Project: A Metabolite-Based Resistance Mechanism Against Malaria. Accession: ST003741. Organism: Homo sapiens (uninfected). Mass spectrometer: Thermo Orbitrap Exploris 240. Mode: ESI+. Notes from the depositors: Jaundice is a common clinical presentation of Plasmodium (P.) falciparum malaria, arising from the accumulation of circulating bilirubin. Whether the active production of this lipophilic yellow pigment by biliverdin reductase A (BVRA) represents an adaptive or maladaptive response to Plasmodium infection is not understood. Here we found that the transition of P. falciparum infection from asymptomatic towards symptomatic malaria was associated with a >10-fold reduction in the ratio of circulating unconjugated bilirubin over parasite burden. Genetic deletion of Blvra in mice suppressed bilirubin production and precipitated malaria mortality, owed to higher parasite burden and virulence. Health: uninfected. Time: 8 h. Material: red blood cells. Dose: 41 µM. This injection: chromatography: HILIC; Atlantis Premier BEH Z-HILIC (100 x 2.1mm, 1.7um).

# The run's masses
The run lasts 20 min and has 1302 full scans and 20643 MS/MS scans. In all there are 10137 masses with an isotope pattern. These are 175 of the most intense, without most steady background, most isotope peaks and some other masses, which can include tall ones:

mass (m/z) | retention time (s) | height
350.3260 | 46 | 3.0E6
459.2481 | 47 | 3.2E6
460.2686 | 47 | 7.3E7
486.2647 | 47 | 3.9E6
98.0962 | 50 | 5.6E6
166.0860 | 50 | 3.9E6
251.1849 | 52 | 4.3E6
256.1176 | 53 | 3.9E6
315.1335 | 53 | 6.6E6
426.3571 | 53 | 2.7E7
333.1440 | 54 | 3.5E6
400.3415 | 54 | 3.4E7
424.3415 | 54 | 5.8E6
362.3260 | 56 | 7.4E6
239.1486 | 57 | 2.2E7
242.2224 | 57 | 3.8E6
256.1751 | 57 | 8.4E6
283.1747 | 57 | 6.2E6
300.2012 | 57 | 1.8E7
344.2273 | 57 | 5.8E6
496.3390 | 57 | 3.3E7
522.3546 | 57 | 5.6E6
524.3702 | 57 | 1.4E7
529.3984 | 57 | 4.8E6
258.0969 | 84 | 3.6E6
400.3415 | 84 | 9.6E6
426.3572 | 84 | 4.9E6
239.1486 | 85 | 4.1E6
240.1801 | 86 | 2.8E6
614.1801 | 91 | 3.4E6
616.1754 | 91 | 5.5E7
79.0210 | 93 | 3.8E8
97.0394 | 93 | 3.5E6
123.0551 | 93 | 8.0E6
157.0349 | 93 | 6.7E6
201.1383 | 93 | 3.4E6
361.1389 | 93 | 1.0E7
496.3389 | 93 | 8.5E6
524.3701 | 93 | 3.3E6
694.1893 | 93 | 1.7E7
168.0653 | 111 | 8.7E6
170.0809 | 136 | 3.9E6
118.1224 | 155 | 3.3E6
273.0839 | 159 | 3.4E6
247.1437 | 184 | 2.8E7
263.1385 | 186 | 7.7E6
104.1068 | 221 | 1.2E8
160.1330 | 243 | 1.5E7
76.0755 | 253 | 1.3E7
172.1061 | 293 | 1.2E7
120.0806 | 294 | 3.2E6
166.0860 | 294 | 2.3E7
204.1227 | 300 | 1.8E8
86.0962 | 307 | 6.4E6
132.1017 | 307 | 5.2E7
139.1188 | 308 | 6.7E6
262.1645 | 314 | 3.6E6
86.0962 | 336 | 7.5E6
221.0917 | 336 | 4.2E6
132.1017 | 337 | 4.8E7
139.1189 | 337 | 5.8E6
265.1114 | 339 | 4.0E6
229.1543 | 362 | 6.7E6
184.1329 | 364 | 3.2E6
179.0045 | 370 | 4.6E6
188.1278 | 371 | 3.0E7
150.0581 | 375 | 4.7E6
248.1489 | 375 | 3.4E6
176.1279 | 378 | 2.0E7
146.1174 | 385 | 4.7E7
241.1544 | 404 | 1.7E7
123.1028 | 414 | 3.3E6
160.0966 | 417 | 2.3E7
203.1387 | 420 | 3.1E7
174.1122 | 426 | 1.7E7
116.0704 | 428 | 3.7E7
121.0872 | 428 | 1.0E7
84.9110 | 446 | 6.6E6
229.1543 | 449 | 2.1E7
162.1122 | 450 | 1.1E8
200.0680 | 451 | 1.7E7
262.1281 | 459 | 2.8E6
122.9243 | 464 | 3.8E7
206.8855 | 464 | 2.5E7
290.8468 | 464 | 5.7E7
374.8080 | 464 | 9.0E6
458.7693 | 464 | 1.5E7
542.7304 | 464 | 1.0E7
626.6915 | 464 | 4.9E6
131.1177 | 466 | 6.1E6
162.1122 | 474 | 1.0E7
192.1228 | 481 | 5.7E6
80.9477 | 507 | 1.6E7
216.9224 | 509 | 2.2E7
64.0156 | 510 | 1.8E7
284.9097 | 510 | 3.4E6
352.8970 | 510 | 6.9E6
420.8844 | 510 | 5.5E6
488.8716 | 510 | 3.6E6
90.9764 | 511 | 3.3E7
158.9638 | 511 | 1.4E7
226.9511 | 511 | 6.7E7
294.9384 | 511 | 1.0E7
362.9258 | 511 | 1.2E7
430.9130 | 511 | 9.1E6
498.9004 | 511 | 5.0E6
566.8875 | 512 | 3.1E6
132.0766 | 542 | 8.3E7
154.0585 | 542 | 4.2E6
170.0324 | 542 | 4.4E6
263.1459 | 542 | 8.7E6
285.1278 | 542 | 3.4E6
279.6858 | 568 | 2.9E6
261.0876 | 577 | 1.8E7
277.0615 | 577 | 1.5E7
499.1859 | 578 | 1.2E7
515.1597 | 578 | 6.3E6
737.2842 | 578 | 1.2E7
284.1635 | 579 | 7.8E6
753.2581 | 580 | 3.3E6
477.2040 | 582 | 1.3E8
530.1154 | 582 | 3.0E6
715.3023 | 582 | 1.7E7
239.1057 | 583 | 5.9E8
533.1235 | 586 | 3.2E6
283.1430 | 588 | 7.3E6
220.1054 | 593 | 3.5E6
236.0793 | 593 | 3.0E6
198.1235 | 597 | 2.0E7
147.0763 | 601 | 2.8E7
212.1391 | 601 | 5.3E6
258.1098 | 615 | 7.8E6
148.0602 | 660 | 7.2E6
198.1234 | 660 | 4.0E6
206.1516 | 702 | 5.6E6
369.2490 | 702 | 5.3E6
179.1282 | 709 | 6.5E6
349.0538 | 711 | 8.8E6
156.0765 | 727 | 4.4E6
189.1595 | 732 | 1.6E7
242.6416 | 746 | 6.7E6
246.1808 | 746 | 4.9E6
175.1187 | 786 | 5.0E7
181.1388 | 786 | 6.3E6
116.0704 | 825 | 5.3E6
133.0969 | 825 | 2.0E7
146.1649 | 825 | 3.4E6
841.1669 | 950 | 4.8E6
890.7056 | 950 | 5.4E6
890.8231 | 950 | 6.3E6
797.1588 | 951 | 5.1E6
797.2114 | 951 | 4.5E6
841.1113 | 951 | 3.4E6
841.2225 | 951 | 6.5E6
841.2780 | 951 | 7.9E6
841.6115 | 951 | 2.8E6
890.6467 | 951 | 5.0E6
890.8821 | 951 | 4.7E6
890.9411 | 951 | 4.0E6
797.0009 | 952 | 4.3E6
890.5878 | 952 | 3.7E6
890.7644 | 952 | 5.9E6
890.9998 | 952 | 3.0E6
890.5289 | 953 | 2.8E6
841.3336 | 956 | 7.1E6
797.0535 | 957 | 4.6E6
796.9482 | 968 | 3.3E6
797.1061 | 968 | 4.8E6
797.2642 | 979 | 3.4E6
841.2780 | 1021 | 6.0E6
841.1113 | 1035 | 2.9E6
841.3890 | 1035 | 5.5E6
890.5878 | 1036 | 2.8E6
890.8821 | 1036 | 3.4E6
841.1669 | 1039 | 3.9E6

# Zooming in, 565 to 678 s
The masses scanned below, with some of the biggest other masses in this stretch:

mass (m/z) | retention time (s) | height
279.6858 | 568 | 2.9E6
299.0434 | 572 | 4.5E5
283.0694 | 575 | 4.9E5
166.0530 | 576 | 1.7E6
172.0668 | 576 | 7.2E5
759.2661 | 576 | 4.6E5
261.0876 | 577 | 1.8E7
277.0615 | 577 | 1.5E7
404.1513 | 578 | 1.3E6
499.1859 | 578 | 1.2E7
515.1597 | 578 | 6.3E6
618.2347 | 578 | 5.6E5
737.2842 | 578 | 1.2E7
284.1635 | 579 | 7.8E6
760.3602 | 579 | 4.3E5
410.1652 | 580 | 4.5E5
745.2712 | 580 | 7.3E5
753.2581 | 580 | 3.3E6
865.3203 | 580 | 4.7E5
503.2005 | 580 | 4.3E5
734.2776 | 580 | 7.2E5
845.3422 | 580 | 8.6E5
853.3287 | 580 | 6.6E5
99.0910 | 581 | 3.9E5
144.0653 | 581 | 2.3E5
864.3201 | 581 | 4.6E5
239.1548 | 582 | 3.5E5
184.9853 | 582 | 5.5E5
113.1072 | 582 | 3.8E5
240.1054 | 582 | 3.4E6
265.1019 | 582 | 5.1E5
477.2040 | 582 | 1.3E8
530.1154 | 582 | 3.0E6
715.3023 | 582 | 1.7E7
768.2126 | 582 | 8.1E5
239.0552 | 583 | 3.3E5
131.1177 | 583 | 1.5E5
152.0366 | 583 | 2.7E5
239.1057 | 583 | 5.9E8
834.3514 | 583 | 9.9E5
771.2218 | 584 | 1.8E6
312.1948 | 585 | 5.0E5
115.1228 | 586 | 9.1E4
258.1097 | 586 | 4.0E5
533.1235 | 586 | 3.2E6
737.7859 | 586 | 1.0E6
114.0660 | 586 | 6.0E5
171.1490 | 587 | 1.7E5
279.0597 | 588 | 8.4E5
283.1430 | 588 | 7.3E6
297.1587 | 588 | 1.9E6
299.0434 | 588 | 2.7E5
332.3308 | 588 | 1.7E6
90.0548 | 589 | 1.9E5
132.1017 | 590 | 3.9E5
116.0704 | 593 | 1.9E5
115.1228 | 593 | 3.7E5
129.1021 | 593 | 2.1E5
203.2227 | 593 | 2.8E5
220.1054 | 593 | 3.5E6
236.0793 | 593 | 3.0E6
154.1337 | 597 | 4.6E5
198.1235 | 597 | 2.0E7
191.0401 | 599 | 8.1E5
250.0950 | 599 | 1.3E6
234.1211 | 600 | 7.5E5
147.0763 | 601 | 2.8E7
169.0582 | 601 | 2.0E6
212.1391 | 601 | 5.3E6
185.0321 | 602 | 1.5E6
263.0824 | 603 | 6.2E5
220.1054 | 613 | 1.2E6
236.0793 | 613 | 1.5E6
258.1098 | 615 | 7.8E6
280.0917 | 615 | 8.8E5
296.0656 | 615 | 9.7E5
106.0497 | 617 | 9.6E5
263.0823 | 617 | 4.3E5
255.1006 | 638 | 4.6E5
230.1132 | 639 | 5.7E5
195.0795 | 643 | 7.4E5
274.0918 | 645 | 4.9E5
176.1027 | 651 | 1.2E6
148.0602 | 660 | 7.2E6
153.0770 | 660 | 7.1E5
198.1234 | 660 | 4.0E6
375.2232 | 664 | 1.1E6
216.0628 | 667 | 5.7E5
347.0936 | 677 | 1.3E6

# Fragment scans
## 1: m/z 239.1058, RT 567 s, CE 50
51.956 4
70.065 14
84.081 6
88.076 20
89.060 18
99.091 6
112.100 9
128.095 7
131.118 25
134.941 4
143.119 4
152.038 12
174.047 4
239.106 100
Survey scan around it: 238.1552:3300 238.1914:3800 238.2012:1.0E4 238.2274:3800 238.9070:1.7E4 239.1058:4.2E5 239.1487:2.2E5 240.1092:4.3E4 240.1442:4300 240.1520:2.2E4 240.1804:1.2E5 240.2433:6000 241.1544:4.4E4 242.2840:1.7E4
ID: C8H18N2O4S, [M+H]+: 4-(2-Hydroxyethyl)-1-piperazineethanesulfonic acid or an isomer (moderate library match). C(O)C[NH+]1CCN(CCS(=O)(=O)[O-])CC1. Compound class: Organoheterocyclic compounds / Diazinanes.
Peak assignments:
239.106 precursor
152.038 C4H10NO3S+ loss of C4H9NO
143.119 C7H15N2O+ loss of CH4O3S
131.118 C6H15N2O+
99.091 C5H11N2+
88.076 C4H10NO+
84.081 C5H10N+
70.065 C4H8N+

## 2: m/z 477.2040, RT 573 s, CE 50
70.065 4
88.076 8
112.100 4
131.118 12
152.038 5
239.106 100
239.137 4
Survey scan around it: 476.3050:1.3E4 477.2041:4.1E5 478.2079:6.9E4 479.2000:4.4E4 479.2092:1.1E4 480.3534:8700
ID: Appears at about the same time as scan 1, and the two masses fit one molecule, C8H18N2O4S, as [M+H]+ there and [2M+H]+ here. The ion is then C16H37N4O8S2+.
Peak assignments:
152.038 C4H10NO3S+
131.118 C6H15N2O+
88.076 C4H10NO+

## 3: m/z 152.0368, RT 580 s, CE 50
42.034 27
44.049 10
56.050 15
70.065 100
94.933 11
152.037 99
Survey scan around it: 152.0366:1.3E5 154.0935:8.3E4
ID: Ion formula C4H10NO3S+; adduct and structure open. Possibly formed in the source. (p = 0.91).
Peak assignments:
152.037 precursor
70.065 C4H8N+ loss of H2O3S
56.050 C3H6N+ loss of CH4O3S
44.049 C2H6N+
42.034 C2H4N+

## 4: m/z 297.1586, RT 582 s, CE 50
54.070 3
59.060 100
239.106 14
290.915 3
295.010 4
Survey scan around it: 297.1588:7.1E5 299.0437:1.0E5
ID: Best ion formula, uncertain: C18H21N2O2+. A better scan would help confirm this. (p = 0.72).
Peak assignments:
239.106 C16H15O2+ loss of C2H6N2
59.060 C2H7N2+

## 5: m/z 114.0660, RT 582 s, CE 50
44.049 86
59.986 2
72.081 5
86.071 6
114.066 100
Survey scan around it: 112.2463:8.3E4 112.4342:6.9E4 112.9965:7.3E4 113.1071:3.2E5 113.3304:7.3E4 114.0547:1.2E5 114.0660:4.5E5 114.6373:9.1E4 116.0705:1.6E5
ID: [M+H]+ of C4H7N3O, probably Creatinine, CN1CC(=O)NC1=N. (p = 0.86).
Peak assignments:
114.066 precursor
86.071 C3H8N3+ loss of CO
44.049 C2H6N+ loss of C2H2N2O
Structure candidates for C4H7N3O [M+H]+, most likely first:
0.86 Creatinine, CN1CC(=O)NC1=N
0.14 not listed

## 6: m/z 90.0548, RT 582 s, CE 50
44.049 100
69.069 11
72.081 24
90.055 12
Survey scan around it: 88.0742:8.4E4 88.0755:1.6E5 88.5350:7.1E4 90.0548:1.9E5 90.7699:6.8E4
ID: Likely formula C3H7NO2 ([M+H]+, ion C3H8NO2+). (p = 0.83).
Peak assignments:
90.055 precursor
44.049 C2H6N+ loss of CH2O2

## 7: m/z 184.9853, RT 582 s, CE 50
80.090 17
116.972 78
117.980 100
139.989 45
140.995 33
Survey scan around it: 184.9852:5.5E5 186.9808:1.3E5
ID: Likely inorganic or metal-containing ion. A better scan would help confirm this. (p = 0.78)

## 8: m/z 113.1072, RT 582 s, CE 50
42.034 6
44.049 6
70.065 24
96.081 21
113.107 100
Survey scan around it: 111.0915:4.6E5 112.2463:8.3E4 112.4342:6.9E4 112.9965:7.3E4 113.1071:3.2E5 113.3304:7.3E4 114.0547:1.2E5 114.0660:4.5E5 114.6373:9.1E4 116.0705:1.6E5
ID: Ion formula C6H13N2+; adduct and structure open. (p = 1.00).
Peak assignments:
113.107 precursor
96.081 C6H10N+ loss of NH3
70.065 C4H8N+ loss of C2H5N
44.049 C2H6N+ loss of C4H7N
42.034 C2H4N+ loss of C4H9N
Structure candidates for C6H12N2 [M+H]+, most likely first:
0.06 2,4,5-trimethyl-2,3-dihydro-1H-imidazole, CC1=C(C)NC(C)N1
0.06 5,6-dimethyl-1,2,3,6-tetrahydropyrazine, CC1=NCCNC1C
0.06 1,2,3,6,7,8-hexahydro-1,4-diazocine, C1=NCCNCCC1
0.03 1-[(2R)-pyrrolidin-2-yl]ethanimine, CC(=N)C1CCCN1
0.79 not listed

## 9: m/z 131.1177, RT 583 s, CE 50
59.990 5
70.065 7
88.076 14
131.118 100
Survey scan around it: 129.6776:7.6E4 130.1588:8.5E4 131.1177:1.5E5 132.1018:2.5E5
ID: Ion formula C6H15N2O+; adduct and structure open. Possibly formed in the source. (p = 1.00).
Peak assignments:
131.118 precursor
88.076 C4H10NO+ loss of C2H5N
70.065 C4H8N+ loss of C2H7NO

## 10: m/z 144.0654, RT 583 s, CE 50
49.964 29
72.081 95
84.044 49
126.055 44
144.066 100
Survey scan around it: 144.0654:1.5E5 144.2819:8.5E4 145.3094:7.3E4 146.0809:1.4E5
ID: Likely formula C6H9NO3 ([M+H]+, ion C6H10NO3+). (p = 0.83).
Peak assignments:
144.066 precursor
126.055 C6H8NO2+ loss of H2O
84.044 C4H6NO+ loss of C2H4O2
72.081 C4H10N+ loss of C2O3
Structure candidates for C6H9NO3 [M+H]+, most likely first:
0.38 Trimethadione, CN1C(=O)OC(C)(C)C1=O
0.62 not listed

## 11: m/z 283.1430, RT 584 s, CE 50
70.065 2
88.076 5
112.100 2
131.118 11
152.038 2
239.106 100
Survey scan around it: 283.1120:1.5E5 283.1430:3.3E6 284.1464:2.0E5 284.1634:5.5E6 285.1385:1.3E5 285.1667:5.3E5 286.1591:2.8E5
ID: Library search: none. Tentative formulas, best first: C17H19N2O2+ 0.46. Low-mass fragments fit 131.118 C6H15N2O+, 88.076 C4H10NO+.

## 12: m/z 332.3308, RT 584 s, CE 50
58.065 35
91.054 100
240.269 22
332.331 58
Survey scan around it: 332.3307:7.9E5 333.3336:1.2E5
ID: [M]+ of C23H42N: Benzyl-dimethyl-tetradecylammonium, CCCCCCCCCCCCCC[N+](C)(C)Cc1ccccc1, or an isomer much like it. (p = 0.97). Likely class: Benzene and substituted derivatives.
Peak assignments:
332.331 precursor
240.269 C16H34N+ loss of C7H8
91.054 C7H7+
58.065 C3H8N+

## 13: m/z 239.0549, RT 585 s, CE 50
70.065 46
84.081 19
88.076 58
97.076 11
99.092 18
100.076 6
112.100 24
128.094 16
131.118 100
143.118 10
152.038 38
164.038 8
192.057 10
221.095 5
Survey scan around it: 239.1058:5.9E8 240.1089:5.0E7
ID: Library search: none. No confident formula. Low-mass fragments fit 88.076 C4H10NO+. The spectrum may be mixed.

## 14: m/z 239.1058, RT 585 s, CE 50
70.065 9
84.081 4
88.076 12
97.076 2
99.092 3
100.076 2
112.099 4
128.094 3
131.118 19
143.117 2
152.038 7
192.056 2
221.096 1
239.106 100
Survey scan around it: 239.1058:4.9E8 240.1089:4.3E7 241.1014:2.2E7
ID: Level 2: 4-(2-Hydroxyethyl)-1-piperazineethanesulfonic acid | C8H18N2O4S | [M+H]+ | O=S(=O)([O-])CCN1CC[NH+](CCO)CC1. Compound class: Organoheterocyclic compounds / Diazinanes.
Peak assignments:
239.106 precursor
221.096 C8H17N2O3S+ loss of H2O
152.038 C4H10NO3S+ loss of C4H9NO
143.117 C7H15N2O+ loss of CH4O3S
131.118 C6H15N2O+
100.076 C5H10NO+
99.092 C5H11N2+
97.076 C5H9N2+
88.076 C4H10NO+
84.081 C5H10N+
70.065 C4H8N+

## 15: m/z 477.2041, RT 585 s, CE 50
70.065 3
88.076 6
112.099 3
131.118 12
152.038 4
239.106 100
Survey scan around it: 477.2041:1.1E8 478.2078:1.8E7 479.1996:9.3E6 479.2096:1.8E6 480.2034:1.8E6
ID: Elutes with scan 14, and the two masses fit one molecule, C8H18N2O4S, as [M+H]+ there and [2M+H]+ here. The ion is then C16H37N4O8S2+.
Peak assignments:
131.118 C6H15N2O+
88.076 C4H10NO+

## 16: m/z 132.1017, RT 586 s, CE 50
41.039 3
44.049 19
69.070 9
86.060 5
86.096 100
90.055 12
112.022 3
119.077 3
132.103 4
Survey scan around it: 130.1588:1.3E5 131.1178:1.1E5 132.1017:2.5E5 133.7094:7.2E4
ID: [M+H]+ of C6H13NO2; probably Leucine, CC(C)CC(N)C(=O)O or a near isomer. (p = 0.82).
Peak assignments:
132.103 precursor
90.055 C3H8NO2+ loss of C3H6
86.096 C5H12N+ loss of CH2O2
86.060 C4H8NO+ loss of C2H6O
69.070 C5H9+ loss of CH5NO2
44.049 C2H6N+ loss of C4H8O2

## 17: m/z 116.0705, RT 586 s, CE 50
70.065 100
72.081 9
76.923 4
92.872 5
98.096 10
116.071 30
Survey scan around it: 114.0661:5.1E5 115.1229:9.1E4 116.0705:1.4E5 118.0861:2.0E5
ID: Likely formula C5H9NO2 ([M+H]+, ion C5H10NO2+). (p = 0.86). Likely class: Carboxylic acids and derivatives.
Peak assignments:
116.071 precursor
72.081 C4H10N+ loss of CO2
70.065 C4H8N+ loss of CH2O2
Structure candidates for C5H9NO2 [M+H]+, most likely first:
0.37 Proline, O=C(O)C1CCCN1
0.04 Allylglycine, C=CCC(N)C(=O)O
0.59 not listed

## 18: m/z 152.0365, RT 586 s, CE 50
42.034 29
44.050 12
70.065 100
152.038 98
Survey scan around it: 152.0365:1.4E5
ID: Likely formula C4H9NO3S ([M+H]+, ion C4H10NO3S+). (p = 0.84).
Peak assignments:
152.038 precursor
70.065 C4H8N+ loss of H2O3S
44.050 C2H6N+
42.034 C2H4N+

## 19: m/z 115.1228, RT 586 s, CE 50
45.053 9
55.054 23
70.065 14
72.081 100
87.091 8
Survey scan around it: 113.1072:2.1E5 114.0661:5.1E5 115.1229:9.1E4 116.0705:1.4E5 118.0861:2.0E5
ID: Likely formula C6H14N2 ([M+H]+, ion C6H15N2+). (p = 0.74).
Peak assignments:
87.091 C4H11N2+ loss of C2H4
72.081 C4H10N+ loss of C2H5N
70.065 C4H8N+ loss of C2H7N
55.054 C4H7+ loss of C2H8N2
Structure candidates for C6H14N2 [M+H]+, most likely first:
0.05 2,4,5-trimethylimidazolidine, CC1NC(C)C(C)N1
0.04 2-methyl-1,3-diazepane, CC1NCCCCN1
0.04 N'-ethenylbutane-1,4-diamine, C=CNCCCCN
0.03 2-(aziridin-1-yl)-2-methylpropan-1-amine, CC(C)(CN)N1CC1
0.84 not listed

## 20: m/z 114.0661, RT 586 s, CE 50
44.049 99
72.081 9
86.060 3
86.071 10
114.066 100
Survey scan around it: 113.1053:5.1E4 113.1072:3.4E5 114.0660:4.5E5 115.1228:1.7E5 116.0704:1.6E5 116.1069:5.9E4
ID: [M+H]+ of C4H7N3O, probably Creatinine, CN1CC(=O)NC1=N. (p = 0.87). Likely class: Carboxylic acids and derivatives.
Peak assignments:
114.066 precursor
86.071 C3H8N3+ loss of CO
44.049 C2H6N+ loss of C2H2N2O
Structure candidates for C4H7N3O [M+H]+, most likely first:
0.87 Creatinine, CN1CC(=O)NC1=N
0.13 not listed

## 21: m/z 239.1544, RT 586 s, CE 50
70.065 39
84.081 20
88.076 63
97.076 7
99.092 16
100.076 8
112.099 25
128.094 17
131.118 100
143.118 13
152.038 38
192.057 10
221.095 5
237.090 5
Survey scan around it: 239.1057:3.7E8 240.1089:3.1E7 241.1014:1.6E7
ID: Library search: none. No confident formula. Low-mass fragments fit 131.118 C6H15N2O+, 88.076 C4H10NO+. The spectrum may be mixed.

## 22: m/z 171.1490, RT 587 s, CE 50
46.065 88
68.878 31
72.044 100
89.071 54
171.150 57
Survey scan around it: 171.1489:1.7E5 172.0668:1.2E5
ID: Likely formula C9H18N2O ([M+H]+, ion C9H19N2O+). (p = 0.91). Likely class: Organic carbonic acids and derivatives.
Peak assignments:
171.150 precursor
89.071 C3H9N2O+ loss of C6H10
72.044 C3H6NO+ loss of C6H13N
46.065 C2H8N+
Structure candidates for C9H18N2O [M+H]+, most likely first:
0.23 3-Cyclohexyl-1,1-dimethylurea, CN(C)C(=O)NC1CCCCC1
0.77 not listed

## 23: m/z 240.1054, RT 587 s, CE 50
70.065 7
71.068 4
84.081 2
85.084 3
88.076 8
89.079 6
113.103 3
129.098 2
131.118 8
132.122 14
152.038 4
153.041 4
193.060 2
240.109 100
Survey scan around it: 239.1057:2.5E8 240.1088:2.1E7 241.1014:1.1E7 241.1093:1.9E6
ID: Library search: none. No confident formula. Low-mass fragments fit 88.076 C4H10NO+, 84.081 C5H10N+, 70.065 C4H8N+. Commonly read as 84.081 (lysine or pipecolate immonium), 70.065 (proline immonium), though other structures fit. The spectrum may be mixed.

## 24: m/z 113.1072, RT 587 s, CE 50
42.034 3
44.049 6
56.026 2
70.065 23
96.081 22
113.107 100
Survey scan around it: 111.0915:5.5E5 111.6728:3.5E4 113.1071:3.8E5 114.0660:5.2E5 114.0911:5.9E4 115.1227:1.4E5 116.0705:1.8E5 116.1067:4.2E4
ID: Ion formula C6H13N2+; adduct and structure open. (p = 1.00).
Peak assignments:
113.107 precursor
96.081 C6H10N+ loss of NH3
70.065 C4H8N+ loss of C2H5N
44.049 C2H6N+ loss of C4H7N
42.034 C2H4N+ loss of C4H9N

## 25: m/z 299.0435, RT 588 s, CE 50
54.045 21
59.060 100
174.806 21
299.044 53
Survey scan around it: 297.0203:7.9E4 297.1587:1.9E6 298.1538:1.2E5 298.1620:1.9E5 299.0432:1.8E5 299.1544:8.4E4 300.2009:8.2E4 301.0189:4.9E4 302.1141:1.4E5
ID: Ion formula C8H17KN2NaO4S+; adduct and structure open. This ion alone may not settle the call. (p = 0.93).
Peak assignments:
299.044 precursor
59.060 C2H7N2+

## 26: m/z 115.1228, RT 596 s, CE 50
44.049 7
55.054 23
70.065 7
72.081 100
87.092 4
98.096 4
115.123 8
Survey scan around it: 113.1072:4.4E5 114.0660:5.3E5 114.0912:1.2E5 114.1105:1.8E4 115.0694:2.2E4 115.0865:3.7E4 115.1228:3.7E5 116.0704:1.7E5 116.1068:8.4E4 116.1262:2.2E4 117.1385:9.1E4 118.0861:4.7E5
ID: Likely formula C6H14N2 ([M+H]+, ion C6H15N2+). (p = 0.74).
Peak assignments:
115.123 precursor
98.096 C6H12N+ loss of NH3
72.081 C4H10N+ loss of C2H5N
70.065 C4H8N+ loss of C2H7N
55.054 C4H7+ loss of C2H8N2
44.049 C2H6N+ loss of C4H9N
Structure candidates for C6H14N2 [M+H]+, most likely first:
0.05 2,4,5-trimethylimidazolidine, CC1NC(C)C(C)N1
0.04 2-methyl-1,3-diazepane, CC1NCCCCN1
0.04 N'-ethenylbutane-1,4-diamine, C=CNCCCCN
0.03 2-(aziridin-1-yl)-2-methylpropan-1-amine, CC(C)(CN)N1CC1
0.84 not listed

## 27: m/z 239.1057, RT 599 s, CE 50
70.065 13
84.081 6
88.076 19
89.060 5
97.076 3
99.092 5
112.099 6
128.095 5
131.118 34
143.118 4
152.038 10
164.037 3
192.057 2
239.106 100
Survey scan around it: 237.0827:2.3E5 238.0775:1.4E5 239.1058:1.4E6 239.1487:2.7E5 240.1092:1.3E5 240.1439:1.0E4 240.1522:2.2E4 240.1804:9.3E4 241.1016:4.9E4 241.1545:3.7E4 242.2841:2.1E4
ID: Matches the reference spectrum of 4-(2-Hydroxyethyl)-1-piperazineethanesulfonic acid. Formula C8H18N2O4S, ion [M+H]+, structure O=S(=O)([O-])CCN1CC[NH+](CCO)CC1.
Peak assignments:
239.106 precursor
164.037 C5H10NO3S+ loss of C3H9NO
152.038 C4H10NO3S+ loss of C4H9NO
143.118 C7H15N2O+ loss of CH4O3S
131.118 C6H15N2O+
99.092 C5H11N2+
97.076 C5H9N2+
88.076 C4H10NO+
84.081 C5H10N+
70.065 C4H8N+

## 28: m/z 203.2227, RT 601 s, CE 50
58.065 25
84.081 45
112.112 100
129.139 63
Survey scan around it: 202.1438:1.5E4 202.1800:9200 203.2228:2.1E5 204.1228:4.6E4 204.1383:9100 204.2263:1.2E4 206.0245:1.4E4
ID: C10H26N4, seen as [M+H]+; assigned to Spermine, NCCCNCCCCNCCCN. (p = 0.93). Likely class: Organonitrogen compounds.
Peak assignments:
129.139 C7H17N2+ (*CCCCNCCCN)
84.081 C5H10N+
58.065 C3H8N+
Structure candidates for C10H26N4 [M+H]+, most likely first:
0.93 Spermine, NCCCNCCCCNCCCN
0.07 not listed

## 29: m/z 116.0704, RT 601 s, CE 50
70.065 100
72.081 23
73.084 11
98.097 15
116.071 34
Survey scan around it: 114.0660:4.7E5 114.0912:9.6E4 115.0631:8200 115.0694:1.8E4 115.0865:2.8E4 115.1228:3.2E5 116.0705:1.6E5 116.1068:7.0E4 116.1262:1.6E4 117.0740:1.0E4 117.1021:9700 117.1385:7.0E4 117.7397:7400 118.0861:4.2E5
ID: C5H9NO2, seen as [M+H]+; assigned to Proline, O=C(O)C1CCCN1. (p = 0.95). Likely class: Carboxylic acids and derivatives.
Peak assignments:
116.071 precursor
72.081 C4H10N+ loss of CO2
70.065 C4H8N+ pyrrolinium (proline/pyrrolidine immonium)
Structure candidates for C5H9NO2 [M+H]+, most likely first:
0.95 Proline, O=C(O)C1CCCN1
0.05 not listed

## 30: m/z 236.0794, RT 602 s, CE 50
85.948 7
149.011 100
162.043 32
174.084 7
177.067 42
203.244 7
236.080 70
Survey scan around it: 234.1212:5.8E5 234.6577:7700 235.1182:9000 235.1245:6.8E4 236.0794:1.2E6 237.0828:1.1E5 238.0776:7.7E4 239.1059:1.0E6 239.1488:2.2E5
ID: Tentatively Hercynine, C[N+](C)(C)C(Cc1cnc[nH]1)C(=O)[O-] (C9H15N3O2, [M+K]+). (p = 0.65). Likely class: Carboxylic acids and derivatives. This ion alone may not settle the call.
Peak assignments:
236.080 precursor
162.043 C6H9KN3+ loss of C3H6O2
149.011 C5H6KN2O+ loss of C4H9NO

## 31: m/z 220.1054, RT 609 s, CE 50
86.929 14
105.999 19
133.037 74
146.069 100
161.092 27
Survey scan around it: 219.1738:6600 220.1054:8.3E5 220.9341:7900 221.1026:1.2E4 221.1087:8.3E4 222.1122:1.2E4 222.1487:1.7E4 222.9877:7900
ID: Appears at about the same time as scan 30, and the two masses fit one molecule, C9H15N3O2, as [M+K]+ there and [M+Na]+ here. Tentatively Hercynine, C[N+](C)(C)C(Cc1cnc[nH]1)C(=O)[O-] (C9H15N3O2, [M+Na]+). (p = 0.55).
Peak assignments:
146.069 C6H9N3Na+ loss of C3H6O2
133.037 C5H6N2NaO+ loss of C4H9NO
Structure candidates for C9H15N3O2 [M+Na]+, most likely first:
0.55 Hercynine, C[N+](C)(C)C(Cc1cnc[nH]1)C(=O)[O-]
0.45 not listed

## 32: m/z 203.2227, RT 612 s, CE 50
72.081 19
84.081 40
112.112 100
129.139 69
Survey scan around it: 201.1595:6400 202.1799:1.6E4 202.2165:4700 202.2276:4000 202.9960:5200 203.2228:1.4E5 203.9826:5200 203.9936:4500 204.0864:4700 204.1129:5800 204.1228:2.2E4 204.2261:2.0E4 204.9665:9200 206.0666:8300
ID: C10H26N4, seen as [M+H]+; assigned to Spermine, NCCCNCCCCNCCCN. (p = 0.93).
Peak assignments:
129.139 C7H17N2+ (*CCCCNCCCN)
84.081 C5H10N+
72.081 C4H10N+
Structure candidates for C10H26N4 [M+H]+, most likely first:
0.93 Spermine, NCCCNCCCCNCCCN
0.07 not listed

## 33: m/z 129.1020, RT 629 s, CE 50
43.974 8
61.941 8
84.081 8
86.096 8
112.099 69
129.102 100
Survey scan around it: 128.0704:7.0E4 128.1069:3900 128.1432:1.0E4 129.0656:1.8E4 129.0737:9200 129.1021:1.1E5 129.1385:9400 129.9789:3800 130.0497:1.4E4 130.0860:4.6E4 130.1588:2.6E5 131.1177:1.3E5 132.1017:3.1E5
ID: Likely formula C6H12N2O ([M+H]+, ion C6H13N2O+). (p = 0.83).
Peak assignments:
129.102 precursor
86.096 C5H12N+ loss of HNCO
84.081 C5H10N+ loss of CH3NO
Structure candidates for C6H12N2O [M+H]+, most likely first:
0.14 NC1CCCCNC1=O
0.03 4-hydroxy-1,5-dimethyl-2,3-dihydropyrazine, CC1=CN(C)CCN1O
0.83 not listed

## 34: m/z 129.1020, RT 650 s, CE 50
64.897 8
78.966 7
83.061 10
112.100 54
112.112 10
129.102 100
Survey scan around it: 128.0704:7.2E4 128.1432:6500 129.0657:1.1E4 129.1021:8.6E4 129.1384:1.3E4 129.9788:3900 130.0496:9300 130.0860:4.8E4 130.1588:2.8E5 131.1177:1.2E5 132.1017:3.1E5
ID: Ion formula C6H13N2O+; adduct and structure open. (p = 0.97).
Peak assignments:
129.102 precursor
83.061 C4H7N2+ loss of C2H6O
Structure candidates for C6H12N2O [M+H]+, most likely first:
0.28 N-(3,4,5,6-tetrahydro-2H-azepin-7-yl)hydroxylamine, ONC1=NCCCCC1
0.72 not listed

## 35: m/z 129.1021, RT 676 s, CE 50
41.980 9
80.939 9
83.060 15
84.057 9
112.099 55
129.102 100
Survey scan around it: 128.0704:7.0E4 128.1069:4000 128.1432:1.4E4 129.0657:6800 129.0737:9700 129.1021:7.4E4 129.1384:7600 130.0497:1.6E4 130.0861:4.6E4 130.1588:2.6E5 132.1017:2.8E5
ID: Ion formula C6H13N2O+; adduct and structure open. (p = 0.97).
Peak assignments:
129.102 precursor
83.060 C4H7N2+ loss of C2H6O
Structure candidates for C6H12N2O [M+H]+, most likely first:
0.28 N-(3,4,5,6-tetrahydro-2H-azepin-7-yl)hydroxylamine, ONC1=NCCCCC1
0.72 not listed

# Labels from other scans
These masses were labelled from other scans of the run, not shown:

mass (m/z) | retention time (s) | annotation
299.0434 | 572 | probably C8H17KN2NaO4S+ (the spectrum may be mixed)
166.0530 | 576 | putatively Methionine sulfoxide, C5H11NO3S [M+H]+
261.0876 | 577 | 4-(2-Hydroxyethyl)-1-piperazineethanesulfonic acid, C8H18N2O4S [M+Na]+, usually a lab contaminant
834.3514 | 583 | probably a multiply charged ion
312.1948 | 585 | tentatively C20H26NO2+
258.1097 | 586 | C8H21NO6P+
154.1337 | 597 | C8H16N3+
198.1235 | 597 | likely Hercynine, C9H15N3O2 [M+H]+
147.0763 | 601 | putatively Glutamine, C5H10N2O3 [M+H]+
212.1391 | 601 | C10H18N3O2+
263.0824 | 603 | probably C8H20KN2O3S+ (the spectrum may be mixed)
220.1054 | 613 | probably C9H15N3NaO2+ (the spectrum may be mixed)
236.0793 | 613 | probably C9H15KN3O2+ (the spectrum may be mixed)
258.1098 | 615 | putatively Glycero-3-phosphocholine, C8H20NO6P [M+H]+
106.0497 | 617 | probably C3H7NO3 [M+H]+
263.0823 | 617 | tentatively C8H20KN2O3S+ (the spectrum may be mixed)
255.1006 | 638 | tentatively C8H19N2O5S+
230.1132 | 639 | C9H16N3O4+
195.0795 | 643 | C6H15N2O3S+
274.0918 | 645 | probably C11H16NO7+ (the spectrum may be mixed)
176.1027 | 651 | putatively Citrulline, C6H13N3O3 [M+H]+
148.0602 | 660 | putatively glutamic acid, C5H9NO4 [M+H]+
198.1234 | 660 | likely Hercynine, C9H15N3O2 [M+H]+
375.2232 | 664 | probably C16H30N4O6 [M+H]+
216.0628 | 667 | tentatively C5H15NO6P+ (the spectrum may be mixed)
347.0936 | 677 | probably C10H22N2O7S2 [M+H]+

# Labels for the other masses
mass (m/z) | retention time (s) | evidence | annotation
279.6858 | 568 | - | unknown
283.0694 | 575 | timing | probably [M+2Na-H]+ of the molecule that gives 261.0876 (C8H18N2O4S), usually a lab contaminant
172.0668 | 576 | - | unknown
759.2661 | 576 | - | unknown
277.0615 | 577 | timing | probably [M+K]+ of the molecule that gives 261.0876 (C8H18N2O4S), usually a lab contaminant
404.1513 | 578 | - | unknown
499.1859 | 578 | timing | probably [2M+Na]+ of the molecule that gives 261.0876 (C8H18N2O4S), usually a lab contaminant
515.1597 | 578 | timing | probably [2M+K]+ of the molecule that gives 261.0876 (C8H18N2O4S), usually a lab contaminant
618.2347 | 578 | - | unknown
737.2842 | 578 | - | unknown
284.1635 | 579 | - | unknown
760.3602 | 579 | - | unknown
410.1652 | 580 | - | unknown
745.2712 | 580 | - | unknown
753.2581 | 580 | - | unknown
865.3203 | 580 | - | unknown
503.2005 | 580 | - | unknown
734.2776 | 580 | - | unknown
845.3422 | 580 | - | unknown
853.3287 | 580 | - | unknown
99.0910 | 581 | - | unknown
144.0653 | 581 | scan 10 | probably C6H9NO3 [M+H]+
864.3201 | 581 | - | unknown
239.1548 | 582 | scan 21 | unknown
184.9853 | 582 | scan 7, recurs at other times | probably an inorganic or metal-containing ion (perhaps background, or a peak's tail)
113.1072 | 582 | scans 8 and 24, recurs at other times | C6H13N2+ (perhaps background, or a peak's tail)
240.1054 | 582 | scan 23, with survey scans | probably an isotope peak of 239.1057
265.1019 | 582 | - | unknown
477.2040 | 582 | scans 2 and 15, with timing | probably [2M+H]+ of the molecule that gives 239.1057 (C8H18N2O4S), usually a lab contaminant
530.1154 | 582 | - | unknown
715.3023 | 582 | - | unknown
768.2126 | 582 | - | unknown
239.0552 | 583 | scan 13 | unknown
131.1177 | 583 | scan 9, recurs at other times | C6H15N2O+ (perhaps background, or a peak's tail)
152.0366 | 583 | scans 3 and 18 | probably C4H9NO3S [M+H]+
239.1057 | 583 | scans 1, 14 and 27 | putatively 4-(2-Hydroxyethyl)-1-piperazineethanesulfonic acid, C8H18N2O4S [M+H]+, usually a lab contaminant
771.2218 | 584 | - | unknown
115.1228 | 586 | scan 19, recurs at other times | probably C6H14N2 [M+H]+ (perhaps background, or a peak's tail)
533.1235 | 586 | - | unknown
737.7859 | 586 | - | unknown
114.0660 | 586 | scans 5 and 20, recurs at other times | likely Creatinine, C4H7N3O [M+H]+ (perhaps background, or a peak's tail)
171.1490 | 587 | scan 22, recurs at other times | probably C9H18N2O [M+H]+ (perhaps background, or a peak's tail)
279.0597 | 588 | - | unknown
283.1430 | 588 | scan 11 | unknown
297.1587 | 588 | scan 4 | tentatively C18H21N2O2+
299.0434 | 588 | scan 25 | probably C8H17KN2NaO4S+
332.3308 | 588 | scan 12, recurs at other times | Benzyl-dimethyl-tetradecylammonium or an isomer, C23H42N [M]+, usually a lab contaminant (perhaps background, or a peak's tail)
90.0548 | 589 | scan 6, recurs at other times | probably C3H7NO2 [M+H]+ (perhaps background, or a peak's tail)
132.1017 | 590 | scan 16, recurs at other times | likely Leucine or an isomer, C6H13NO2 [M+H]+ (perhaps background, or a peak's tail)
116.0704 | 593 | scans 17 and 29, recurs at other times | Proline, C5H9NO2 [M+H]+ (perhaps background, or a peak's tail)
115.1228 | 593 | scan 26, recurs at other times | probably C6H14N2 [M+H]+ (perhaps background, or a peak's tail)
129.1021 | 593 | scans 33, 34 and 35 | probably C6H12N2O [M+H]+
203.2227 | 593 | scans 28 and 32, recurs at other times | Spermine, C10H26N4 [M+H]+ (perhaps background, or a peak's tail)
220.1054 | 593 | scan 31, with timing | probably [M+Na]+ of the molecule that gives 198.1235 (likely Hercynine)
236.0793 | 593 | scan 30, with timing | probably [M+K]+ of the molecule that gives 198.1235 (likely Hercynine)
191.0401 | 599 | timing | probably [M+2Na-H]+ of the molecule that gives 147.0763 (putatively Glutamine)
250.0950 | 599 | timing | probably [M+K]+ of the molecule that gives 212.1391 (C10H17N3O2)
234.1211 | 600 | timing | probably [M+Na]+ of the molecule that gives 212.1391 (C10H17N3O2)
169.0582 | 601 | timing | probably [M+Na]+ of the molecule that gives 147.0763 (putatively Glutamine)
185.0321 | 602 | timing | probably [M+K]+ of the molecule that gives 147.0763 (putatively Glutamine)
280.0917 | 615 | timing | probably [M+Na]+ of the molecule that gives 258.1098 (putatively Glycero-3-phosphocholine)
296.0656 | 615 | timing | probably [M+K]+ of the molecule that gives 258.1098 (putatively Glycero-3-phosphocholine)
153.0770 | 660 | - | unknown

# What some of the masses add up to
- At 577 s, 5 masses probably come from one molecule, 4-(2-Hydroxyethyl)-1-piperazineethanesulfonic acid (C8H18N2O4S), usually a lab contaminant: 261.0876 [M+Na]+, 277.0615 [M+K]+, 283.0694 [M+2Na-H]+, 499.1859 [2M+Na]+ and 515.1597 [2M+K]+.
- At 583 s, 2 masses probably come from one molecule, putatively 4-(2-Hydroxyethyl)-1-piperazineethanesulfonic acid (C8H18N2O4S), usually a lab contaminant: 239.1057 [M+H]+ and 477.2040 [2M+H]+.
- At 597 s, 3 masses probably come from one molecule, likely Hercynine (C9H15N3O2): 198.1235 [M+H]+, 220.1054 [M+Na]+ and 236.0793 [M+K]+.
- At 601 s, 4 masses probably come from one molecule, putatively Glutamine (C5H10N2O3): 147.0763 [M+H]+, 169.0582 [M+Na]+, 185.0321 [M+K]+ and 191.0401 [M+2Na-H]+.
- At 601 s, 3 masses probably come from one molecule, C10H17N3O2: 212.1391 [M+H]+, 234.1211 [M+Na]+ and 250.0950 [M+K]+.
- At 615 s, 3 masses probably come from one molecule, putatively Glycero-3-phosphocholine (C8H20NO6P): 258.1098 [M+H]+, 280.0917 [M+Na]+ and 296.0656 [M+K]+.